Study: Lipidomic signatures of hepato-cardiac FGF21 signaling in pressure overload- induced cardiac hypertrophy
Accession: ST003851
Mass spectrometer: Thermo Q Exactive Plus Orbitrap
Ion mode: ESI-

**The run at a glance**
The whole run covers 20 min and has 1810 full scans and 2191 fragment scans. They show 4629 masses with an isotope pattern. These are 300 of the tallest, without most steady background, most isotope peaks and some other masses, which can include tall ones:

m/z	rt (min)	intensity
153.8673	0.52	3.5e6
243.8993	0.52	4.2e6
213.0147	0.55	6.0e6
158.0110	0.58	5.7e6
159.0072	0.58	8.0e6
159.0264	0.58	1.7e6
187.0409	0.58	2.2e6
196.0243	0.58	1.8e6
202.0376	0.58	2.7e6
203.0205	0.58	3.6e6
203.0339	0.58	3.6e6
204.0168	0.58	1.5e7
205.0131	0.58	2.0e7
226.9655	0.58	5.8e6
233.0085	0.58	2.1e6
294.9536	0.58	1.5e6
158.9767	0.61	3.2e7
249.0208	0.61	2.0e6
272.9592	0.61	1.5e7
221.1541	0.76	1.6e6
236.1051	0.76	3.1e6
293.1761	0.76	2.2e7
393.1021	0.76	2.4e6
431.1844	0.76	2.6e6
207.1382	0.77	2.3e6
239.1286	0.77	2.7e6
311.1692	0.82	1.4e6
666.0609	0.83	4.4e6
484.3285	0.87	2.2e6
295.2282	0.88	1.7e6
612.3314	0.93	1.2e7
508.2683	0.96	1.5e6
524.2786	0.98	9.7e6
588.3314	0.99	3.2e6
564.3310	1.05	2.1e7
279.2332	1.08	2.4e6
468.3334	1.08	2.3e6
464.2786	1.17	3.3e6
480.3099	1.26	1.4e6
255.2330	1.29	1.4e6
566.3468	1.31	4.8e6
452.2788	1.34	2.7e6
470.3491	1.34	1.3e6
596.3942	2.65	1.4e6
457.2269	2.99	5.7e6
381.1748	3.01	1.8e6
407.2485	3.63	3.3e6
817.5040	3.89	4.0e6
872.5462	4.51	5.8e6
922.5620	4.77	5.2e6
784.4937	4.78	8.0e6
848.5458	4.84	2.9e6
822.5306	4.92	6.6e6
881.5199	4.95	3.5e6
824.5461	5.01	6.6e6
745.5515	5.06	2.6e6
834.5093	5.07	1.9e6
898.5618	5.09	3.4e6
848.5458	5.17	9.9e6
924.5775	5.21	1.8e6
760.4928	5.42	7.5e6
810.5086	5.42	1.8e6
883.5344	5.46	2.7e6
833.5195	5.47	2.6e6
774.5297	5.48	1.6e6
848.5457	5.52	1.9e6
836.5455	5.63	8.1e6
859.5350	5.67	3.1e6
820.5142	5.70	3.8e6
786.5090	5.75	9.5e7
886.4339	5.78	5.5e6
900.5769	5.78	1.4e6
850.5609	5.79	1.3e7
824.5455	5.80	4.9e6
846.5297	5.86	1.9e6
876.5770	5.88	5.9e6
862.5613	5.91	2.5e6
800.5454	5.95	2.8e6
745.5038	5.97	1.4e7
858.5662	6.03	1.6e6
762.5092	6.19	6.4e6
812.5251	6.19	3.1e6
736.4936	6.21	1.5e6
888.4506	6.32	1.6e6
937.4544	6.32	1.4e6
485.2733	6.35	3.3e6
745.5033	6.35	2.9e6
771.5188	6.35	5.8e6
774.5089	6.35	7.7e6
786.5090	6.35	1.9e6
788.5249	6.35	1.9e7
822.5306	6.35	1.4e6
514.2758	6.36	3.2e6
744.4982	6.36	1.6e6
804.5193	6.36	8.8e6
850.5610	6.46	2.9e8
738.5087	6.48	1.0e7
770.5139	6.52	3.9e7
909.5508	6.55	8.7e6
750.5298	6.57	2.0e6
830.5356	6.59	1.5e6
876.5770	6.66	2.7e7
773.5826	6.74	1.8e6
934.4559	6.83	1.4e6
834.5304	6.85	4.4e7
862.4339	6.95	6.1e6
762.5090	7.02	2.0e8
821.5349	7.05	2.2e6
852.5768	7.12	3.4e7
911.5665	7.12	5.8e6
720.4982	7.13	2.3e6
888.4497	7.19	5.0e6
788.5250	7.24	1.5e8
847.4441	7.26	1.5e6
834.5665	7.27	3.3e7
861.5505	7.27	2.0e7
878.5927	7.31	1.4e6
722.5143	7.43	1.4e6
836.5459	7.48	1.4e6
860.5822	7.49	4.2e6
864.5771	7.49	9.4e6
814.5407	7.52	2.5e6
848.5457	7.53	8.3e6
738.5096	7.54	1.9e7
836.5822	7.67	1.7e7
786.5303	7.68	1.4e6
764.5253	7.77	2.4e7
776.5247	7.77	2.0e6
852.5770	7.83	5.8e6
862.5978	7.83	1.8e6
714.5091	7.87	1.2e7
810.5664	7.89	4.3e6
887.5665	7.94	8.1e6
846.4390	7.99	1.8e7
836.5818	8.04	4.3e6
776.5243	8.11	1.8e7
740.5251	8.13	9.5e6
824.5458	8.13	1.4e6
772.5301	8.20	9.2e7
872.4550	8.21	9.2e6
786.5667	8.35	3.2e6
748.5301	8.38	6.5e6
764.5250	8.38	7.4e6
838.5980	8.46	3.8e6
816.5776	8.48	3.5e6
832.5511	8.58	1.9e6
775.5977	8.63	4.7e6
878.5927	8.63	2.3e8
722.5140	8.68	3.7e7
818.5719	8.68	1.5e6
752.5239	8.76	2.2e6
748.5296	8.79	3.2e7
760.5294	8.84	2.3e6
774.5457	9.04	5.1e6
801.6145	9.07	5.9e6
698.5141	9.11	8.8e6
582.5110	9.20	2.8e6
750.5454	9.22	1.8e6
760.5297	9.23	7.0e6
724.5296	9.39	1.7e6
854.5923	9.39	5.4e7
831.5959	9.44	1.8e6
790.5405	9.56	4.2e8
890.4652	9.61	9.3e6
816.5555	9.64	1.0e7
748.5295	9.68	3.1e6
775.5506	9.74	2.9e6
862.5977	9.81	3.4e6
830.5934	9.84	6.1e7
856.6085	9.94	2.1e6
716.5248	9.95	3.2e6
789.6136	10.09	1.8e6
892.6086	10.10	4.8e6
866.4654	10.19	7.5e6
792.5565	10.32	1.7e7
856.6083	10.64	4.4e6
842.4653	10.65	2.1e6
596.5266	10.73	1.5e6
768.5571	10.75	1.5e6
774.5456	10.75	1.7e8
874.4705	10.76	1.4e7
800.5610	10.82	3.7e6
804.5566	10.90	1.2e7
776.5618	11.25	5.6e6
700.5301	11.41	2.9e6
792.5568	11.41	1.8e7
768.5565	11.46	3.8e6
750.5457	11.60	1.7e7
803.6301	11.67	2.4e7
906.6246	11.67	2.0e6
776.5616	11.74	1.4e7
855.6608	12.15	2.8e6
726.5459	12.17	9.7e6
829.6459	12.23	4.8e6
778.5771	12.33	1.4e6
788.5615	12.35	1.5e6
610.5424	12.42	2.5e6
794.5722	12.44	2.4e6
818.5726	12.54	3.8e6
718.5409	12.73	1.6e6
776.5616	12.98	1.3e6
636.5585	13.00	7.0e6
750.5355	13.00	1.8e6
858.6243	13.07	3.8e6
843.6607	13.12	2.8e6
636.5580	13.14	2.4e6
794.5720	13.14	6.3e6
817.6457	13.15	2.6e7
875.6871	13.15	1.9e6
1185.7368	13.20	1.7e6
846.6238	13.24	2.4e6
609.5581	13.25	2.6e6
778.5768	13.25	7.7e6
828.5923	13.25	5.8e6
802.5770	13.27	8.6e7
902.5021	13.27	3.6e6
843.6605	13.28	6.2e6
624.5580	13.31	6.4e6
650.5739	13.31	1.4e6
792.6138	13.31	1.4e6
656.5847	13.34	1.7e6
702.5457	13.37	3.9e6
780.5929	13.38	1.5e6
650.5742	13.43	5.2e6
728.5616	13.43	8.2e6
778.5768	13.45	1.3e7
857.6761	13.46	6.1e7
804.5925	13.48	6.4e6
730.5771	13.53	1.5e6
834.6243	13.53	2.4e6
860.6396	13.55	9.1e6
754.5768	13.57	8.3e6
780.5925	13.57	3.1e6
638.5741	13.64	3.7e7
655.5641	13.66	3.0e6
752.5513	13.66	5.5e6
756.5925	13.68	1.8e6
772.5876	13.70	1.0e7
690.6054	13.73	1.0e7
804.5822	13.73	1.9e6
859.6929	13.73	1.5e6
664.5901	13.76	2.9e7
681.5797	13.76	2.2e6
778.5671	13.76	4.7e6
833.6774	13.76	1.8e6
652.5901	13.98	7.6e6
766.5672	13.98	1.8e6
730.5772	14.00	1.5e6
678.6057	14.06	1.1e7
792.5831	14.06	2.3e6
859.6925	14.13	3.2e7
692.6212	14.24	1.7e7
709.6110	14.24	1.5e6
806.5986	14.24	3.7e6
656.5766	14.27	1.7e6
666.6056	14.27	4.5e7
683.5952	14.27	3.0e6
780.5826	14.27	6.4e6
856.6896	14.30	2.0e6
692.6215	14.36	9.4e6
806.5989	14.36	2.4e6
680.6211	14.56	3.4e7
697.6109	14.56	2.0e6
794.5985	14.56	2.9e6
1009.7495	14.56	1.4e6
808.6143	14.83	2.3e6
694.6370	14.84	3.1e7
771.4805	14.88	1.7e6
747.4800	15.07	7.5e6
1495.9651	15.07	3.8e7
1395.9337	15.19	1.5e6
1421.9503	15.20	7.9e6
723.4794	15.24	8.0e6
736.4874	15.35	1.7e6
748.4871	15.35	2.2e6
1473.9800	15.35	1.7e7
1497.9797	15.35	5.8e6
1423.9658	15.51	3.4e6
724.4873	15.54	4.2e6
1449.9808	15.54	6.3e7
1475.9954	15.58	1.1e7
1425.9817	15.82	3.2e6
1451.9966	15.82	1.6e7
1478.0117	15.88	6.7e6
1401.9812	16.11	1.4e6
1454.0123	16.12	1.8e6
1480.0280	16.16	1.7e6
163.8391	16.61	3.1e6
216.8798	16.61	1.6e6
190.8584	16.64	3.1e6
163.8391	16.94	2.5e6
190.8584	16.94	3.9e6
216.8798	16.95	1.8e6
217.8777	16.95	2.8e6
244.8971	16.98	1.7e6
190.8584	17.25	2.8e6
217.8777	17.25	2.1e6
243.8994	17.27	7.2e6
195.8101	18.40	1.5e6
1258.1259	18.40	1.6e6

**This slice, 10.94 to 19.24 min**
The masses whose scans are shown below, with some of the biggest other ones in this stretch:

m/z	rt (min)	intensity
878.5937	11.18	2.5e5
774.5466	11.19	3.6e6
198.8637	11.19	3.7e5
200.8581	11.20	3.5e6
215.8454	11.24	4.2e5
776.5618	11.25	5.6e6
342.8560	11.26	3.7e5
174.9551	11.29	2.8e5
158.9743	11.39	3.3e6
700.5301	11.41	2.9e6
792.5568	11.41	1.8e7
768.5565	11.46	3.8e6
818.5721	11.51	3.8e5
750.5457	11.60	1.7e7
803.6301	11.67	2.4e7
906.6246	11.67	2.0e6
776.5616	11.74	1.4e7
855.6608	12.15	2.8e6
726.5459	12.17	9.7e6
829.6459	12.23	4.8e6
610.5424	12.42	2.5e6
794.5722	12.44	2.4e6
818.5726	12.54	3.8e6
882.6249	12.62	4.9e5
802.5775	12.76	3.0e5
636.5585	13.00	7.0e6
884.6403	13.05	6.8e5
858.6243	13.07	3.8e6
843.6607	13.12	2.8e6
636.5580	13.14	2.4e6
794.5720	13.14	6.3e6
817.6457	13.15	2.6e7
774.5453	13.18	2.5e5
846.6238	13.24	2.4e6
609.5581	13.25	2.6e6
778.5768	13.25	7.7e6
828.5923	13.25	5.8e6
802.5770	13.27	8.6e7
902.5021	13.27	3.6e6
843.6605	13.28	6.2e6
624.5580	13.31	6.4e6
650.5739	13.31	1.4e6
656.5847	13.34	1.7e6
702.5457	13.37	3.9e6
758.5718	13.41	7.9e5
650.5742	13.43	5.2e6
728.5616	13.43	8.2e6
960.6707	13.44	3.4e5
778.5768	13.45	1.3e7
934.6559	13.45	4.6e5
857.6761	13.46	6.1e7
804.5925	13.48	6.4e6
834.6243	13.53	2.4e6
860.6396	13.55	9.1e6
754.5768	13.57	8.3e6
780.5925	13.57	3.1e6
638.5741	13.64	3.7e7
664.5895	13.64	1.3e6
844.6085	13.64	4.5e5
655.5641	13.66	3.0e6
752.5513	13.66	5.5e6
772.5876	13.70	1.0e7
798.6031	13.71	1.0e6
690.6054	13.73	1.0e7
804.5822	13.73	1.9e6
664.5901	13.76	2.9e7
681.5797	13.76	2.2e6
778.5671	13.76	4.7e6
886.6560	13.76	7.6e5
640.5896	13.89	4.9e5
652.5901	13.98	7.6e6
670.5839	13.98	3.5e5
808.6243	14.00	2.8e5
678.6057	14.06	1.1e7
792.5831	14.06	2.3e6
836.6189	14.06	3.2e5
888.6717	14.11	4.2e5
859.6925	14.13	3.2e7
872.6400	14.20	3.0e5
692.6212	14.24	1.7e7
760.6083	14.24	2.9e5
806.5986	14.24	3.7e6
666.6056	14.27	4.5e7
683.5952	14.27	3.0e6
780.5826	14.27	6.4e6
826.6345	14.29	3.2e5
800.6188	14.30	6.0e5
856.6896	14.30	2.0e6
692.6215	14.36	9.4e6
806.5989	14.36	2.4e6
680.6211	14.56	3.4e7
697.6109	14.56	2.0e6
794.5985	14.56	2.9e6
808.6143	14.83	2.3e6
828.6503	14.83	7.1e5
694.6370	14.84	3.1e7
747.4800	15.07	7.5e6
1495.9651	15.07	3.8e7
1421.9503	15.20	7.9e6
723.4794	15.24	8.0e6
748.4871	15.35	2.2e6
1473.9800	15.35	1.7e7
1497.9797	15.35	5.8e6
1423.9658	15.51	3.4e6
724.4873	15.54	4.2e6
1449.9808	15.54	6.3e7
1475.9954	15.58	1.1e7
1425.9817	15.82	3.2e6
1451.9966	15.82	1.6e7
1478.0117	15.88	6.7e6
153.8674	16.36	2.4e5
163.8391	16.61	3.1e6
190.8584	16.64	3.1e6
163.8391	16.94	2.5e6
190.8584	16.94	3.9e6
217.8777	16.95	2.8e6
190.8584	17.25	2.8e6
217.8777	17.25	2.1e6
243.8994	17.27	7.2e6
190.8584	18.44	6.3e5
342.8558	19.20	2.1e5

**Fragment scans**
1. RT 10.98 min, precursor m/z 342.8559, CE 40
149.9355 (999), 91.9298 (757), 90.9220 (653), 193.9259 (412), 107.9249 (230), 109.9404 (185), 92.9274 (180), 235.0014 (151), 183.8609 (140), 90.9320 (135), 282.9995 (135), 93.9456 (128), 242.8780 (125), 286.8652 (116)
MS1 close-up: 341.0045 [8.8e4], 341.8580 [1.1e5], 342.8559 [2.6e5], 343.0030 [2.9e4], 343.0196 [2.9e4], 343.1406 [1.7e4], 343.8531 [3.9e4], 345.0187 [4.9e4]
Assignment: Reads as inorganic or metal-containing ion.

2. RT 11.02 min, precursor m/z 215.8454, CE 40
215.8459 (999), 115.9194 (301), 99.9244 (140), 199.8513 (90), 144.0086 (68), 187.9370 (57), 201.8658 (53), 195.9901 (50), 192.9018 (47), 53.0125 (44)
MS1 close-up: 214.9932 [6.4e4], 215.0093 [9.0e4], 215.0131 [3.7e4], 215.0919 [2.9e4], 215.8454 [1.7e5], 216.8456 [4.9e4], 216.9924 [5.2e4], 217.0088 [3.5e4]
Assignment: Reads as inorganic or metal-containing ion.

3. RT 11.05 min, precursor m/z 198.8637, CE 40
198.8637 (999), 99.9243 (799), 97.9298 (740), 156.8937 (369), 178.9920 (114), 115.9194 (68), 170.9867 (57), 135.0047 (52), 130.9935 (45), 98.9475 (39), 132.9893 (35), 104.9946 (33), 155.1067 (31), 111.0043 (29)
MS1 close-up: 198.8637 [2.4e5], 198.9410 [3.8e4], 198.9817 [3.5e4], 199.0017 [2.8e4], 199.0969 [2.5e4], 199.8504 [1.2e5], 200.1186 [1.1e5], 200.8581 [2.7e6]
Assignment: Reads as inorganic or metal-containing ion.

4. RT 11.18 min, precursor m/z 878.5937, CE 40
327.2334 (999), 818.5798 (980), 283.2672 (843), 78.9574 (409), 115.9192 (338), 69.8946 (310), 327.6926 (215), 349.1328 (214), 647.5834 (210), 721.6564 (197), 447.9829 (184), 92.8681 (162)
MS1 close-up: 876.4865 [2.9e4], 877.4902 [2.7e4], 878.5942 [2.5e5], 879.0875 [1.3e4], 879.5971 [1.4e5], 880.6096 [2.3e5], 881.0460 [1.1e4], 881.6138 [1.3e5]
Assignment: Likely formula C48H84NO8P ([M+HCOO]-, ion C49H85NO10P-).

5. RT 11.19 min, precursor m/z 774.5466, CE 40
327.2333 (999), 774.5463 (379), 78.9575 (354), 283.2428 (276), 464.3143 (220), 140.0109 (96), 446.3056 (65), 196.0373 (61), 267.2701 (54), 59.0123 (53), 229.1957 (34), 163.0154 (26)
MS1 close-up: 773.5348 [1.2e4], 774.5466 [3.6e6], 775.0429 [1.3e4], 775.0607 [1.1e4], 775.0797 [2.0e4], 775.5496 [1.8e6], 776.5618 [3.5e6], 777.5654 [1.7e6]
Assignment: Tentatively the lipid PE O-40:7 (C45H78NO7P, [M-H]-).
Peak assignments: 140.0109 = C2H7NO4P-; 196.0373 = C5H11NO5P-; 267.2701 = C18H35O-; 283.2428 = C21H31-; 327.2333 = C22H31O2-; 464.3143 = C23H47NO6P-; 774.5463 = C45H77NO7P- (precursor)

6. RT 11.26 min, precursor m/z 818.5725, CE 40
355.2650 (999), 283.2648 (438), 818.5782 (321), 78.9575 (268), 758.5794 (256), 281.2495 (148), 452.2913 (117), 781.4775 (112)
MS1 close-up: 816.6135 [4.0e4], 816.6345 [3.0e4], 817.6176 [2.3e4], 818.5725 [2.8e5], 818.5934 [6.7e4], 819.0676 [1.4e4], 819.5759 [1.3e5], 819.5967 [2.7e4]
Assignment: Tentatively the lipid PE 42:6 (C47H82NO8P, [M-H]-).
Peak assignments: 283.2648 = C18H35O2-; 355.2650 = C24H35O2-; 818.5782 = C47H81NO8P- (precursor)

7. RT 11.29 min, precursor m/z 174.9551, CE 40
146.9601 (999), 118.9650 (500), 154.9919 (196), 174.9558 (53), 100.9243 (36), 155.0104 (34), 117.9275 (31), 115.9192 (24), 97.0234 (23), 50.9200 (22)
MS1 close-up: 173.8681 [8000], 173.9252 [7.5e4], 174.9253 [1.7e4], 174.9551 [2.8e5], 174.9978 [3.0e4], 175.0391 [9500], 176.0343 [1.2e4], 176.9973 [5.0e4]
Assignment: Reads as inorganic or metal-containing ion.

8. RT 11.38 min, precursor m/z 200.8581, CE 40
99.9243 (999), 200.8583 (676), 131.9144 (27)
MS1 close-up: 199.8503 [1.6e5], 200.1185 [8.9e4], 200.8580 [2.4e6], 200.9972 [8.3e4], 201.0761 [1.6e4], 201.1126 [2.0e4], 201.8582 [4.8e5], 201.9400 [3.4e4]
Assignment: Reads as inorganic or metal-containing ion.

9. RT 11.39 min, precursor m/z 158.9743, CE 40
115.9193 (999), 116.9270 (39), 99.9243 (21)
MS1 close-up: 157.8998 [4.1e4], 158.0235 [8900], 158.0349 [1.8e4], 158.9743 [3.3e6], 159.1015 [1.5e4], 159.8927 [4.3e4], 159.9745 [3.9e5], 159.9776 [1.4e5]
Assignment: Reads as inorganic or metal-containing ion.

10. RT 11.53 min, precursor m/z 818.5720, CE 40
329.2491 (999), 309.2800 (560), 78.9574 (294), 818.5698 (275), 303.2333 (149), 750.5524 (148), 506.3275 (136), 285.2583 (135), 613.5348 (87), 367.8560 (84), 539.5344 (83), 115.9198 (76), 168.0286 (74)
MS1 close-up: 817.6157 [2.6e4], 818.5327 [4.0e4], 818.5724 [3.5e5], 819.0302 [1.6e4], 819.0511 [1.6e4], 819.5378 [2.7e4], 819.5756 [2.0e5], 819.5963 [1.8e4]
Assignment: Likely formula C47H82NO8P ([M-H]-, ion C47H81NO8P-).
Peak assignments: 285.2583 = C21H33-; 303.2333 = C20H31O2-; 309.2800 = C20H37O2-; 329.2491 = C22H33O2-; 613.5348 = C44H69O-; 818.5698 = C47H81NO8P- (precursor)

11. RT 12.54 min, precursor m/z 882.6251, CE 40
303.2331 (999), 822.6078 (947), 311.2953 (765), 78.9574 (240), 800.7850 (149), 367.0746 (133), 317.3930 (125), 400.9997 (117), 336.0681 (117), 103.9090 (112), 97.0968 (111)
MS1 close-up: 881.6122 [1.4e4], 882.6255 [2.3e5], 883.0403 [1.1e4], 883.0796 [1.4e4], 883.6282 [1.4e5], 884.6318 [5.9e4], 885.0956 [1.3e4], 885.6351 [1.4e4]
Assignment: Lipid PC 40:4 (C48H88NO8P, [M+HCOO]-); chains and positions are not fixed.

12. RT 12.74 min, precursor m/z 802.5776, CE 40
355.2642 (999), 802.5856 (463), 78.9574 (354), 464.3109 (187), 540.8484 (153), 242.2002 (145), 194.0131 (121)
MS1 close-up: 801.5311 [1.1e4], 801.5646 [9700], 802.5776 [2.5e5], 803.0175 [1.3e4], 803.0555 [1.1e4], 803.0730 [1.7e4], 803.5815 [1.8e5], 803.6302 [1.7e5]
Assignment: Likely formula C47H82NO7P ([M-H]-, ion C47H81NO7P-). A better scan would help confirm this.
Peak assignments: 194.0131 = C9H7O3P-•; 355.2642 = C24H35O2-

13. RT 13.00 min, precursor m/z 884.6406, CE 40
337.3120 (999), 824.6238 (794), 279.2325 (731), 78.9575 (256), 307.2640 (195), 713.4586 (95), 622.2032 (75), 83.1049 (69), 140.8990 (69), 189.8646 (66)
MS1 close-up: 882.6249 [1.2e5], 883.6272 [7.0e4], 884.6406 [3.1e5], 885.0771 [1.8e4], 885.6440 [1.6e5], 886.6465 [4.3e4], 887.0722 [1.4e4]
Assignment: Composition C49H91NO10P-; not identified further.

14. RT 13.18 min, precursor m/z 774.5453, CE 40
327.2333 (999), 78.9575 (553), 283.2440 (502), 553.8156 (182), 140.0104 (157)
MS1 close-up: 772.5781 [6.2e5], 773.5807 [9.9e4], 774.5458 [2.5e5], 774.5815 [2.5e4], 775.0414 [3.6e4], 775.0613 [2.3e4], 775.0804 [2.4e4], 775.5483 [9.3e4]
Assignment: Likely formula C45H78NO7P ([M-H]-, ion C45H77NO7P-).
Peak assignments: 327.2333 = C22H31O2-

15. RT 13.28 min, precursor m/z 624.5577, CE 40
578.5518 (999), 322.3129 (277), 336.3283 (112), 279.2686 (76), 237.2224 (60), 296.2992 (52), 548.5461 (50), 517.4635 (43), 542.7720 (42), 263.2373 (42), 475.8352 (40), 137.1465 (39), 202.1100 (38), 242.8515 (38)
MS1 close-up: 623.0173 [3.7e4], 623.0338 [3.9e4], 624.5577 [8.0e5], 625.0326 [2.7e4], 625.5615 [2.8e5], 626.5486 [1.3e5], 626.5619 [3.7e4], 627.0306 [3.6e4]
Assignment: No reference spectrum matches. Formula candidates: C38H74NO5- 0.89. Assuming C38H74NO5-: assigned ions: 578.5518 C37H72NO3-, 279.2686 C19H35O-, 263.2373 C18H31O-, 237.2224 C16H29O-. Mass differences fit CH2O2 to 578.5518.

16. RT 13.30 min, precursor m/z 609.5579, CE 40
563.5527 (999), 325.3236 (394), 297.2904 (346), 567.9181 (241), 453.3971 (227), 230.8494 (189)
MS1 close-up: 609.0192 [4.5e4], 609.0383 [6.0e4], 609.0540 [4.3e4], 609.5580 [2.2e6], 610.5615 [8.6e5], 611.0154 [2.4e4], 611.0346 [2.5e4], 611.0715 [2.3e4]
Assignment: Composition C37H73N2O4-; not identified further.
Peak assignments: 297.2904 = C18H37N2O-; 563.5527 = C36H71N2O2- loss of CH2O2

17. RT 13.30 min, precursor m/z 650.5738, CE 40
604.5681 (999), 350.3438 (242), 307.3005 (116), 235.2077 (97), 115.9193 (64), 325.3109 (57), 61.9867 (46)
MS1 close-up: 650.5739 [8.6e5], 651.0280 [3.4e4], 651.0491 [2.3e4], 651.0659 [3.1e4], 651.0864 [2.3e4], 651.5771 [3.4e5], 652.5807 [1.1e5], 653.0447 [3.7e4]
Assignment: Composition C40H76NO5-; not identified further.
Peak assignments: 307.3005 = C21H39O-; 325.3109 = C21H41O2-; 604.5681 = C39H74NO3- loss of CH2O2

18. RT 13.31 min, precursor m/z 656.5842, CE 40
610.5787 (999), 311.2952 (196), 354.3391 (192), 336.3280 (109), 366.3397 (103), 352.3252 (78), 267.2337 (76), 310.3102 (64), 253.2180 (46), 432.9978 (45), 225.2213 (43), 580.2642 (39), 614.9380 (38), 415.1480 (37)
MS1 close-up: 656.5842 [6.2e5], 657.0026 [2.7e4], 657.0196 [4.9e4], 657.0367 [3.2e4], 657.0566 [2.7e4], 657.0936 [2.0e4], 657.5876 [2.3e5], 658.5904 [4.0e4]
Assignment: Composition C39H78NO6-; not identified further.
Peak assignments: 225.2213 = C15H29O-; 253.2180 = C16H29O2-; 267.2337 = C17H31O2-; 311.2952 = C20H39O2-; 610.5787 = C38H76NO4- loss of CH2O2

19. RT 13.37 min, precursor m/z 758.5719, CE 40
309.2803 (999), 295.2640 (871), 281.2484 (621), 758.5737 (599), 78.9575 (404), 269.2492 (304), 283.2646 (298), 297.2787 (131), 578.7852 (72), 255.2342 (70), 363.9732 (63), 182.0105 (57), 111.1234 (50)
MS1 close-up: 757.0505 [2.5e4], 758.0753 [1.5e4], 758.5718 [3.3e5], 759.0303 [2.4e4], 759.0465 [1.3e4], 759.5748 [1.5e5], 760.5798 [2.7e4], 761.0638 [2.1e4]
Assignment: Composition C42H81NO8P-; not identified further.
Peak assignments: 269.2492 = C17H33O2-; 281.2484 = C18H33O2-; 283.2646 = C18H35O2-; 295.2640 = C19H35O2-; 297.2787 = C19H37O2-; 309.2803 = C20H37O2-; 758.5737 = C42H81NO8P- (precursor)

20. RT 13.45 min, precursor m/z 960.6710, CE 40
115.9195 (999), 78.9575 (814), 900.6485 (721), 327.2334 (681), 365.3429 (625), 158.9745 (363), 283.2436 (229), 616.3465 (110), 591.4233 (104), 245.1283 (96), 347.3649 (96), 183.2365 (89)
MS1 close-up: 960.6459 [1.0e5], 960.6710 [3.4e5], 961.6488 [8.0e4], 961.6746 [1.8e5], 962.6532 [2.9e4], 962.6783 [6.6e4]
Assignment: Level 3: PC 22:6_24:1 | C54H94NO8P | [M+HCOO]-.
Peak assignments: 283.2436 = C21H31-; 327.2334 = C22H31O2-; 365.3429 = C24H45O2-; 900.6485 = C53H91NO8P- loss of C2H4O2

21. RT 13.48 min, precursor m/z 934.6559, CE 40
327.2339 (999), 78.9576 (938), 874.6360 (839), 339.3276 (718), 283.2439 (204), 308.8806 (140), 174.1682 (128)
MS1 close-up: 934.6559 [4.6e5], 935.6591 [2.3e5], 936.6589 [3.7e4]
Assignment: [M+HCOO]- of PC 22:0_22:6, C52H92NO8P (rule-based lipid annotation). Double-bond positions are not determined.

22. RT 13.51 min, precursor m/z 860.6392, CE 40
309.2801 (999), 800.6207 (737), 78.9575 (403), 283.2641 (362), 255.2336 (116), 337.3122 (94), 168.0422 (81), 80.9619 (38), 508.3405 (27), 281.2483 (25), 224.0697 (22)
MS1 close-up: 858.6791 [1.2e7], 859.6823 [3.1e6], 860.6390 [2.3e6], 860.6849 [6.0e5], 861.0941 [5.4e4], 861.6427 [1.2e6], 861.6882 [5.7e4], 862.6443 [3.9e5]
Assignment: [M+HCOO]- of PC 18:0_20:1, C46H90NO8P (rule-based lipid annotation).
Peak assignments: 168.0422 = C4H11NO4P-; 255.2336 = C16H31O2-; 283.2641 = C18H35O2-; 309.2801 = C20H37O2-

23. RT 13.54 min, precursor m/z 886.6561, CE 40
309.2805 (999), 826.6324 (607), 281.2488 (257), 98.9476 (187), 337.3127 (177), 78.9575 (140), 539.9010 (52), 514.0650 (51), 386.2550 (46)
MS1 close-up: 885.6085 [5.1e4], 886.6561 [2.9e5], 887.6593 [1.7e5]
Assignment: The fragments point to phosphatidylcholine: PC 20:1_20:1, C48H92NO8P, [M+HCOO]-.
Peak assignments: 281.2488 = C18H33O2-; 309.2805 = C20H37O2-; 386.2550 = C20H36NO6-; 826.6324 = C47H89NO8P- loss of C2H4O2

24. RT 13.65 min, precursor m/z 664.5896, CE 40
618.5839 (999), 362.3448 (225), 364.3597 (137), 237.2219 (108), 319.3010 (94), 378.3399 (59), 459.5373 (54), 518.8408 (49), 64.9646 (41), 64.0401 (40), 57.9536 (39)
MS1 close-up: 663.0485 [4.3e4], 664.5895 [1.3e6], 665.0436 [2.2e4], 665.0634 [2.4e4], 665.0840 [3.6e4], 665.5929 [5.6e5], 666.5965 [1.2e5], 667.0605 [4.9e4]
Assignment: Composition C41H78NO5-; not identified further. Likely class: Sphingolipids.
Peak assignments: 237.2219 = C16H29O-; 319.3010 = C22H39O-; 618.5839 = C40H76NO3- loss of CH2O2

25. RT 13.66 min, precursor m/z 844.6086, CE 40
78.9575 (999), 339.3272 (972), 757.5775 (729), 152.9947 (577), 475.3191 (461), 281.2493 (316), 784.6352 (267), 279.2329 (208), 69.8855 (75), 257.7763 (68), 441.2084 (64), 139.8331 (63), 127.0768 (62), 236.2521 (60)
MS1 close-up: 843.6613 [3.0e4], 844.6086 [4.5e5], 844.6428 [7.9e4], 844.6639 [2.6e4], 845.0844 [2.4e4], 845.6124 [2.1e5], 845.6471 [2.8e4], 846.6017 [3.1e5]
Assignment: PS 18:1_22:0, C46H88NO10P, [M-H]-; phosphatidylserine by its class-specific fragments. Chain lengths come from the fragments; sn-positions and double-bond positions are open.
Peak assignments: 127.0768 = C7H11O2-; 152.9947 = C3H6O5P-; 279.2329 = C18H31O2-; 281.2493 = C18H33O2-; 339.3272 = C22H43O2-; 475.3191 = C25H48O6P-

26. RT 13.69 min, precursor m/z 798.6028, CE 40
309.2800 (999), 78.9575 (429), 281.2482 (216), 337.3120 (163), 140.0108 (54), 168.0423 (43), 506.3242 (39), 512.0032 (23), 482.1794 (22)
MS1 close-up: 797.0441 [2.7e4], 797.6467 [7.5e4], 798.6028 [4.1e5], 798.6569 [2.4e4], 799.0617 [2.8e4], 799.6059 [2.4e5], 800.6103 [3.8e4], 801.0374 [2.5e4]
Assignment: Level 3: PE 20:1_20:1 | C45H86NO8P | [M-H]-. Chain lengths come from the fragments; sn-positions and double-bond positions are open.
Peak assignments: 140.0108 = C2H7NO4P-; 168.0423 = C4H11NO4P-; 281.2482 = C18H33O2-; 309.2800 = C20H37O2-

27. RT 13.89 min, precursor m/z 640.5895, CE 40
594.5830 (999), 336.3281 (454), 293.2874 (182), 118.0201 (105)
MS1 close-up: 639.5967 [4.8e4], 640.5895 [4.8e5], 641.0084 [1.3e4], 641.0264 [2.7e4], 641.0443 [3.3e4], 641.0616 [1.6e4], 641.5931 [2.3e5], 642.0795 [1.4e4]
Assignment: Composition C39H78NO5-; not identified further.
Peak assignments: 594.5830 = C38H76NO3- loss of CH2O2

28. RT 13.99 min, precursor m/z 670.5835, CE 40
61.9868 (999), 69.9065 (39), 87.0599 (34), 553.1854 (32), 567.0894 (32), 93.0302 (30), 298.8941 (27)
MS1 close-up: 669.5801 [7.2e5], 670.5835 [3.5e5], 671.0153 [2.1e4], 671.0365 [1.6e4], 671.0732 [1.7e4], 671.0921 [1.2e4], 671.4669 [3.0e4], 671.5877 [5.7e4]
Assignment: Reads as inorganic or metal-containing ion.

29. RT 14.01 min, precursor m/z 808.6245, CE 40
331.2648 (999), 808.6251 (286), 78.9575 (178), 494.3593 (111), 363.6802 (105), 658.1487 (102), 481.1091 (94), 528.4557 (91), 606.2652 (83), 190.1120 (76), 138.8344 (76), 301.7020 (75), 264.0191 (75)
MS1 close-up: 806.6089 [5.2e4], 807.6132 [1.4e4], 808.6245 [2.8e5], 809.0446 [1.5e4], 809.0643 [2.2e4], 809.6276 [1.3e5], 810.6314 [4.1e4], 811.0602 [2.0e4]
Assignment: Likely formula C47H88NO7P ([M-H]-, ion C47H87NO7P-).
Peak assignments: 331.2648 = C22H35O2-; 528.4557 = C31H63NO3P-; 808.6251 = C47H87NO7P- (precursor)

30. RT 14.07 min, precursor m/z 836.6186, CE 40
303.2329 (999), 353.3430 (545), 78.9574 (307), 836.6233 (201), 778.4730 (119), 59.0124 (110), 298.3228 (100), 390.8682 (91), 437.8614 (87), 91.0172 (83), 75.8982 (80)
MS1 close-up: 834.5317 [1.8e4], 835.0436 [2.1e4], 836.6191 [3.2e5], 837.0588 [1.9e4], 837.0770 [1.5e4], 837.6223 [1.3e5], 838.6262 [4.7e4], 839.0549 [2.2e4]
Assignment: Likely formula C48H88NO8P ([M-H]-, ion C48H87NO8P-). Likely class: Glycerophospholipids.
Peak assignments: 303.2329 = C20H31O2-; 353.3430 = C23H45O2-; 836.6233 = C48H87NO8P- (precursor)

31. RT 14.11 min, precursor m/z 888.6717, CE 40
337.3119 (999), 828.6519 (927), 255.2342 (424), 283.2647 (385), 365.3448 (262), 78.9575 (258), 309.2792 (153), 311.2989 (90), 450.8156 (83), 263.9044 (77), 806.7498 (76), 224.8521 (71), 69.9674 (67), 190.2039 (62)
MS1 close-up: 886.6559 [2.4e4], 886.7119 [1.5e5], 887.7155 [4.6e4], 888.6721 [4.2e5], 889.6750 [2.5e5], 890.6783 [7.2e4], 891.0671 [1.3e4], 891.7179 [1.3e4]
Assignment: Lipid: PC 18:0_22:1 (C48H94NO8P, [M+HCOO]-).
Peak assignments: 283.2647 = C18H35O2-; 309.2792 = C20H37O2-; 337.3119 = C22H41O2-

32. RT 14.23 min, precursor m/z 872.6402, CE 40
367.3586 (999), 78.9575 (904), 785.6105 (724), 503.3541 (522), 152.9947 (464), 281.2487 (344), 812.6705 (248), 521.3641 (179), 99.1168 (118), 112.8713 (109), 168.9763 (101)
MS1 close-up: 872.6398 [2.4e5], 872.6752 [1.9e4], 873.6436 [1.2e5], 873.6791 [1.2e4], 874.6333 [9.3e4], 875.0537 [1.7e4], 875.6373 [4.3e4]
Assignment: phosphatidylserine; PS 18:1_24:0; C48H92NO10P; [M-H]-.
Peak assignments: 152.9947 = C3H6O5P-; 281.2487 = C18H33O2-; 367.3586 = C24H47O2-; 521.3641 = C30H52NO4P-•

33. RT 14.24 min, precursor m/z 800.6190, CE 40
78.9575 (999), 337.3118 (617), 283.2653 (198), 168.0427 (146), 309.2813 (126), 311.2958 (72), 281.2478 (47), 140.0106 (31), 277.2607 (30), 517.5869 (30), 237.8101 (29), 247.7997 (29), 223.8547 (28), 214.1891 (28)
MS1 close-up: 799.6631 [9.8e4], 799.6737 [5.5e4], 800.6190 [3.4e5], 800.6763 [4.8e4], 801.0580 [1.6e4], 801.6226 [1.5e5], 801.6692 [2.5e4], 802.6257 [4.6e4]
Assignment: [M-H]- of PE 40:1, C45H88NO8P (rule-based lipid annotation). Sum composition; the individual chains are not resolved.
Peak assignments: 168.0427 = C4H11NO4P-; 281.2478 = C18H33O2-; 311.2958 = C20H39O2-; 337.3118 = C22H41O2-

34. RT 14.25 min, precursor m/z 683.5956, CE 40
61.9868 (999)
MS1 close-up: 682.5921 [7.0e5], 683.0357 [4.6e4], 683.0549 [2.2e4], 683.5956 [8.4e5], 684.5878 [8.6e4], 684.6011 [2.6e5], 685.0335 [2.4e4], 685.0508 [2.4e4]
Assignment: Ion formula probably C40H79N2O6-. Another ion of the same compound would help confirm this. Some main peaks are unassigned, so the spectrum may be mixed.

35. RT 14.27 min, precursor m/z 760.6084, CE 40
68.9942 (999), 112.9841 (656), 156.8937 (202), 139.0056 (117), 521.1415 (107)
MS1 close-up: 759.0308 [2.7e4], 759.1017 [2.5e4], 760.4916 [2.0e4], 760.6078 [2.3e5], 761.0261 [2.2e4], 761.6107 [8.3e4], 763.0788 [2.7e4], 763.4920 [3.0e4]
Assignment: Ion formula probably C44H83NNaO7-. Another ion of the same compound would help confirm this. Some main peaks are unassigned, so the spectrum may be mixed.

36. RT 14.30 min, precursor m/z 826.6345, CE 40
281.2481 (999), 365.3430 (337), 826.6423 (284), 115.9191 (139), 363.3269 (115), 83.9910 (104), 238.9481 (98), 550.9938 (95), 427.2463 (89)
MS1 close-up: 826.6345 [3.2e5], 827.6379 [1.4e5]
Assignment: Lipid PE 42:2 (C47H90NO8P, [M-H]-); chains and positions are not fixed.
Peak assignments: 281.2481 = C18H33O2-; 363.3269 = C24H43O2-; 365.3430 = C24H45O2-; 427.2463 = C19H40O8P-; 826.6423 = C47H89NO8P- (precursor)

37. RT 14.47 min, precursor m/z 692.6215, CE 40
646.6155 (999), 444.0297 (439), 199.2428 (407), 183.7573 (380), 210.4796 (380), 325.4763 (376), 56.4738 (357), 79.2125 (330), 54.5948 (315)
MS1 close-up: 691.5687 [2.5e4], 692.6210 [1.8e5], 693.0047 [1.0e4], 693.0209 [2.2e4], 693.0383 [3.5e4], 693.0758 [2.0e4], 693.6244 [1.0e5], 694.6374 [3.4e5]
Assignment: Composition C43H82NO5-; not identified further. Some main peaks are unassigned, so the spectrum may be mixed.

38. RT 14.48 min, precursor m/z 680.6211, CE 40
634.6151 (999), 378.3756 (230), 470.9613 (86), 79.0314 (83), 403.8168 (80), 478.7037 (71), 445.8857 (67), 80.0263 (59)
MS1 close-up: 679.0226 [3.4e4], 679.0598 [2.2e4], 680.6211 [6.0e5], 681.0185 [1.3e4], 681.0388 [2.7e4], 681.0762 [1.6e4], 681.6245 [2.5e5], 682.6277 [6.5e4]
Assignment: Composition C42H82NO5-; not identified further.
Peak assignments: 634.6151 = C41H80NO3- loss of CH2O2

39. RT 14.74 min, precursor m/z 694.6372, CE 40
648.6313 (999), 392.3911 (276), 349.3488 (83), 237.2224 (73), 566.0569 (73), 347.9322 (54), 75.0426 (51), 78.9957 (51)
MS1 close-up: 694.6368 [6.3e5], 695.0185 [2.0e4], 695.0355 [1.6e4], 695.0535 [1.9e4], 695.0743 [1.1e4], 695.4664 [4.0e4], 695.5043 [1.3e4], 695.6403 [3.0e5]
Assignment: Composition C43H84NO5-; not identified further. Likely class: Sphingolipids.
Peak assignments: 237.2224 = C16H29O-; 648.6313 = C42H82NO3- loss of CH2O2

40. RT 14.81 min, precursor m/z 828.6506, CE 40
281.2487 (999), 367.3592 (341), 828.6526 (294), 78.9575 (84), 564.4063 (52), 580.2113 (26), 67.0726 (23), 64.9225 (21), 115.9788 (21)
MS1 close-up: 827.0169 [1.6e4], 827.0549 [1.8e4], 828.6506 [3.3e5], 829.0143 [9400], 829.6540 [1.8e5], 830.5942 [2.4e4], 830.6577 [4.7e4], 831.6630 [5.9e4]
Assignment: Likely formula C47H92NO8P ([M-H]-, ion C47H91NO8P-).
Peak assignments: 281.2487 = C18H33O2-; 828.6526 = C47H91NO8P- (precursor)

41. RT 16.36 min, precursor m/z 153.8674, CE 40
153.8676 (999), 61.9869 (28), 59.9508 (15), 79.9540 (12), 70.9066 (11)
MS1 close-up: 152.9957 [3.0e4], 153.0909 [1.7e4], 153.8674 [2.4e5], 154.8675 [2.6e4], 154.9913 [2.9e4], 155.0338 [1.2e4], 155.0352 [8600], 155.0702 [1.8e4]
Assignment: Reads as inorganic or metal-containing ion.

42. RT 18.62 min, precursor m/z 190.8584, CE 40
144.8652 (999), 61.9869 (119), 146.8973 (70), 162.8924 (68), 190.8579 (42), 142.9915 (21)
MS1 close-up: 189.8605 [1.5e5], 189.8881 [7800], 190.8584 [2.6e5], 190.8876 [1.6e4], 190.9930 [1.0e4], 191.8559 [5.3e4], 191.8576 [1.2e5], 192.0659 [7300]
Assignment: Reads as inorganic or metal-containing ion.

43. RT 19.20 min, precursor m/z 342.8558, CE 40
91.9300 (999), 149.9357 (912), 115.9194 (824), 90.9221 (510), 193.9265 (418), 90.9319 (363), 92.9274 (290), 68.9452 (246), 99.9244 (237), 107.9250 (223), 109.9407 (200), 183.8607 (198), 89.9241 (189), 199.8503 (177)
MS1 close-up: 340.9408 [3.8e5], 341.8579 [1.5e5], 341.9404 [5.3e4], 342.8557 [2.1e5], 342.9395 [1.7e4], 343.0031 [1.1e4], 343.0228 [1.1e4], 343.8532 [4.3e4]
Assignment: Reads as inorganic or metal-containing ion.

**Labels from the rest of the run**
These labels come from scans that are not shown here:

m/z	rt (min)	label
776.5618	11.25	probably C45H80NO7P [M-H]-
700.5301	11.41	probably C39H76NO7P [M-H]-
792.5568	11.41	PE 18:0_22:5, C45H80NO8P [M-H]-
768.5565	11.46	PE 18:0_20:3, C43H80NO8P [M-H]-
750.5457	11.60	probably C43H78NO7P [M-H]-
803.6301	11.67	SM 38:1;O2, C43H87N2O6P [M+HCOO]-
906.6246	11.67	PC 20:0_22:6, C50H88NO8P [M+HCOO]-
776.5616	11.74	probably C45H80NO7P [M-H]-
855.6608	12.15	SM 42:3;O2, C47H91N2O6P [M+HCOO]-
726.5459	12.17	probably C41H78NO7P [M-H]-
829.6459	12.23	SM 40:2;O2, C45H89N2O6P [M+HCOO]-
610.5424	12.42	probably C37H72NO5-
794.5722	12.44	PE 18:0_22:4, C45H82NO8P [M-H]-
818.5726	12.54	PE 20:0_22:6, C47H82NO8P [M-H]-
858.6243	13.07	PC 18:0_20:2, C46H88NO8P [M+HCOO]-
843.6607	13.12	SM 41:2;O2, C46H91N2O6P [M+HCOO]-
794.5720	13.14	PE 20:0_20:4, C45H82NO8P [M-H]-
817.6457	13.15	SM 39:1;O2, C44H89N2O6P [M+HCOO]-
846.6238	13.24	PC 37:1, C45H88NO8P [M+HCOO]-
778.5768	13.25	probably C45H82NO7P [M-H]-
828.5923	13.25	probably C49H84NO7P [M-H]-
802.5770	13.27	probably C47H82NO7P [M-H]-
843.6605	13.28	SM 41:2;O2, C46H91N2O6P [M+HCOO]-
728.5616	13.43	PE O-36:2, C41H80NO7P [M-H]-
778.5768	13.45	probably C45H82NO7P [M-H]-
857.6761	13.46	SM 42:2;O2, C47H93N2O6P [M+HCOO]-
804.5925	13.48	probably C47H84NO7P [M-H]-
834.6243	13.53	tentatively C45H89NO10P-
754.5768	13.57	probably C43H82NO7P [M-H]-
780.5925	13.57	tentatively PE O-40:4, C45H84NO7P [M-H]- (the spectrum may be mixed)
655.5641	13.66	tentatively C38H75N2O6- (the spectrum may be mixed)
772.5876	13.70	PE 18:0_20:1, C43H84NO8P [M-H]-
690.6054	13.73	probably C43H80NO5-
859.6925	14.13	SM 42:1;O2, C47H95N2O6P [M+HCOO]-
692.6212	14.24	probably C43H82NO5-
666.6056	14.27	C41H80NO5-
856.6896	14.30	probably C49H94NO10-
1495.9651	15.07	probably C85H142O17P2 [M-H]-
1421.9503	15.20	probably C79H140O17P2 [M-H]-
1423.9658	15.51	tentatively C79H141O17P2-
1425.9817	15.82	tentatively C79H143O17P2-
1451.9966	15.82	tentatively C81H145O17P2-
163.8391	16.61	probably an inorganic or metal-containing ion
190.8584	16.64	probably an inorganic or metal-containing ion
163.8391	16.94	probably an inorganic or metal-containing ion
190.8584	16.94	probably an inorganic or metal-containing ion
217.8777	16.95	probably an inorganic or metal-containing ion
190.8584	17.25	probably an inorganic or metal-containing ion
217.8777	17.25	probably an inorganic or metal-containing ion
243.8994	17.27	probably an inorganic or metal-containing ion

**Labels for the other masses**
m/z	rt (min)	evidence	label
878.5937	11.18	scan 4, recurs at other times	probably C48H84NO8P [M+HCOO]- (perhaps background, or a peak's tail)
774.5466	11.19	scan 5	tentatively PE O-40:7, C45H78NO7P [M-H]-
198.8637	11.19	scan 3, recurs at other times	probably an inorganic or metal-containing ion (perhaps background, or a peak's tail)
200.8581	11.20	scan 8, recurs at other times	probably an inorganic or metal-containing ion (perhaps background, or a peak's tail)
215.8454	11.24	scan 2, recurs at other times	probably an inorganic or metal-containing ion (perhaps background, or a peak's tail)
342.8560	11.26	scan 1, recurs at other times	probably an inorganic or metal-containing ion (perhaps background, or a peak's tail)
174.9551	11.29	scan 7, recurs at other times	probably an inorganic or metal-containing ion (perhaps background, or a peak's tail)
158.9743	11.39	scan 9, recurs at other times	probably an inorganic or metal-containing ion (perhaps background, or a peak's tail)
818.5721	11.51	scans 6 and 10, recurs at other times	tentatively PE 42:6, C47H82NO8P [M-H]- (perhaps background, or a peak's tail)
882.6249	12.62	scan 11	likely PC 40:4, C48H88NO8P [M+HCOO]-
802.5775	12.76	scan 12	probably C47H82NO7P [M-H]-
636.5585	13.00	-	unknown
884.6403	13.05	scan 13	probably C49H91NO10P-
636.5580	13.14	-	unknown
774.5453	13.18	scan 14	probably C45H78NO7P [M-H]-
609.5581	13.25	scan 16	C37H73N2O4-
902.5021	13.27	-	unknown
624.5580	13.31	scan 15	unknown
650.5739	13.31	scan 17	C40H76NO5-
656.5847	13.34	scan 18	C39H78NO6-
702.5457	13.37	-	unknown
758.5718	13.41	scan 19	C42H81NO8P-
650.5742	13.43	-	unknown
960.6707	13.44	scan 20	PC 22:6_24:1, C54H94NO8P [M+HCOO]-
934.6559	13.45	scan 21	PC 22:0_22:6, C52H92NO8P [M+HCOO]-
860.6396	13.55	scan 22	PC 18:0_20:1, C46H90NO8P [M+HCOO]-
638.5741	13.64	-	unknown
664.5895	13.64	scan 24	C41H78NO5-
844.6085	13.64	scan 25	PS 18:1_22:0, C46H88NO10P [M-H]-
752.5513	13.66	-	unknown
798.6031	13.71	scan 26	PE 20:1_20:1, C45H86NO8P [M-H]-
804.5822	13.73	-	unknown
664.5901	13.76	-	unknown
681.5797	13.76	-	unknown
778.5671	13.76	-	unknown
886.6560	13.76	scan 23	PC 20:1_20:1, C48H92NO8P [M+HCOO]-
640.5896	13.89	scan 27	C39H78NO5-
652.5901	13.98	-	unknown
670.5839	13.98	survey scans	probably an isotope peak of 669.5802
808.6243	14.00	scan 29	probably C47H88NO7P [M-H]-
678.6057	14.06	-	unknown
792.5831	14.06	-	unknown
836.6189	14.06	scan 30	probably C48H88NO8P [M-H]-
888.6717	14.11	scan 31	PC 18:0_22:1, C48H94NO8P [M+HCOO]-
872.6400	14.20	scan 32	PS 18:1_24:0, C48H92NO10P [M-H]-
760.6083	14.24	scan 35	tentatively C44H83NNaO7- (the spectrum may be mixed)
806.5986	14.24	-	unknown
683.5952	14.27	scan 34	tentatively C40H79N2O6- (the spectrum may be mixed)
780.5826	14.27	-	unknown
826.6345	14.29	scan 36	PE 42:2, C47H90NO8P [M-H]-
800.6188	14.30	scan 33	PE 40:1, C45H88NO8P [M-H]-
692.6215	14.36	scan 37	probably C43H82NO5- (the spectrum may be mixed)
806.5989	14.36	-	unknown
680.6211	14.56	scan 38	C42H82NO5-
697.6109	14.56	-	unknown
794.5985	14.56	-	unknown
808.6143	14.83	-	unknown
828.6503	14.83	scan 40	probably C47H92NO8P [M-H]-
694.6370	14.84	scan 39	C43H84NO5-
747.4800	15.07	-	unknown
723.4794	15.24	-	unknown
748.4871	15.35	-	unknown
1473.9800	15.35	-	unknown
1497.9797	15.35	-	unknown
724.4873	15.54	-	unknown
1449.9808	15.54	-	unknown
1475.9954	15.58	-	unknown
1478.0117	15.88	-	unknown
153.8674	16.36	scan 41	probably an inorganic or metal-containing ion
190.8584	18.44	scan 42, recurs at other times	probably an inorganic or metal-containing ion (perhaps background, or a peak's tail)
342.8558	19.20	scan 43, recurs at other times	probably an inorganic or metal-containing ion (perhaps background, or a peak's tail)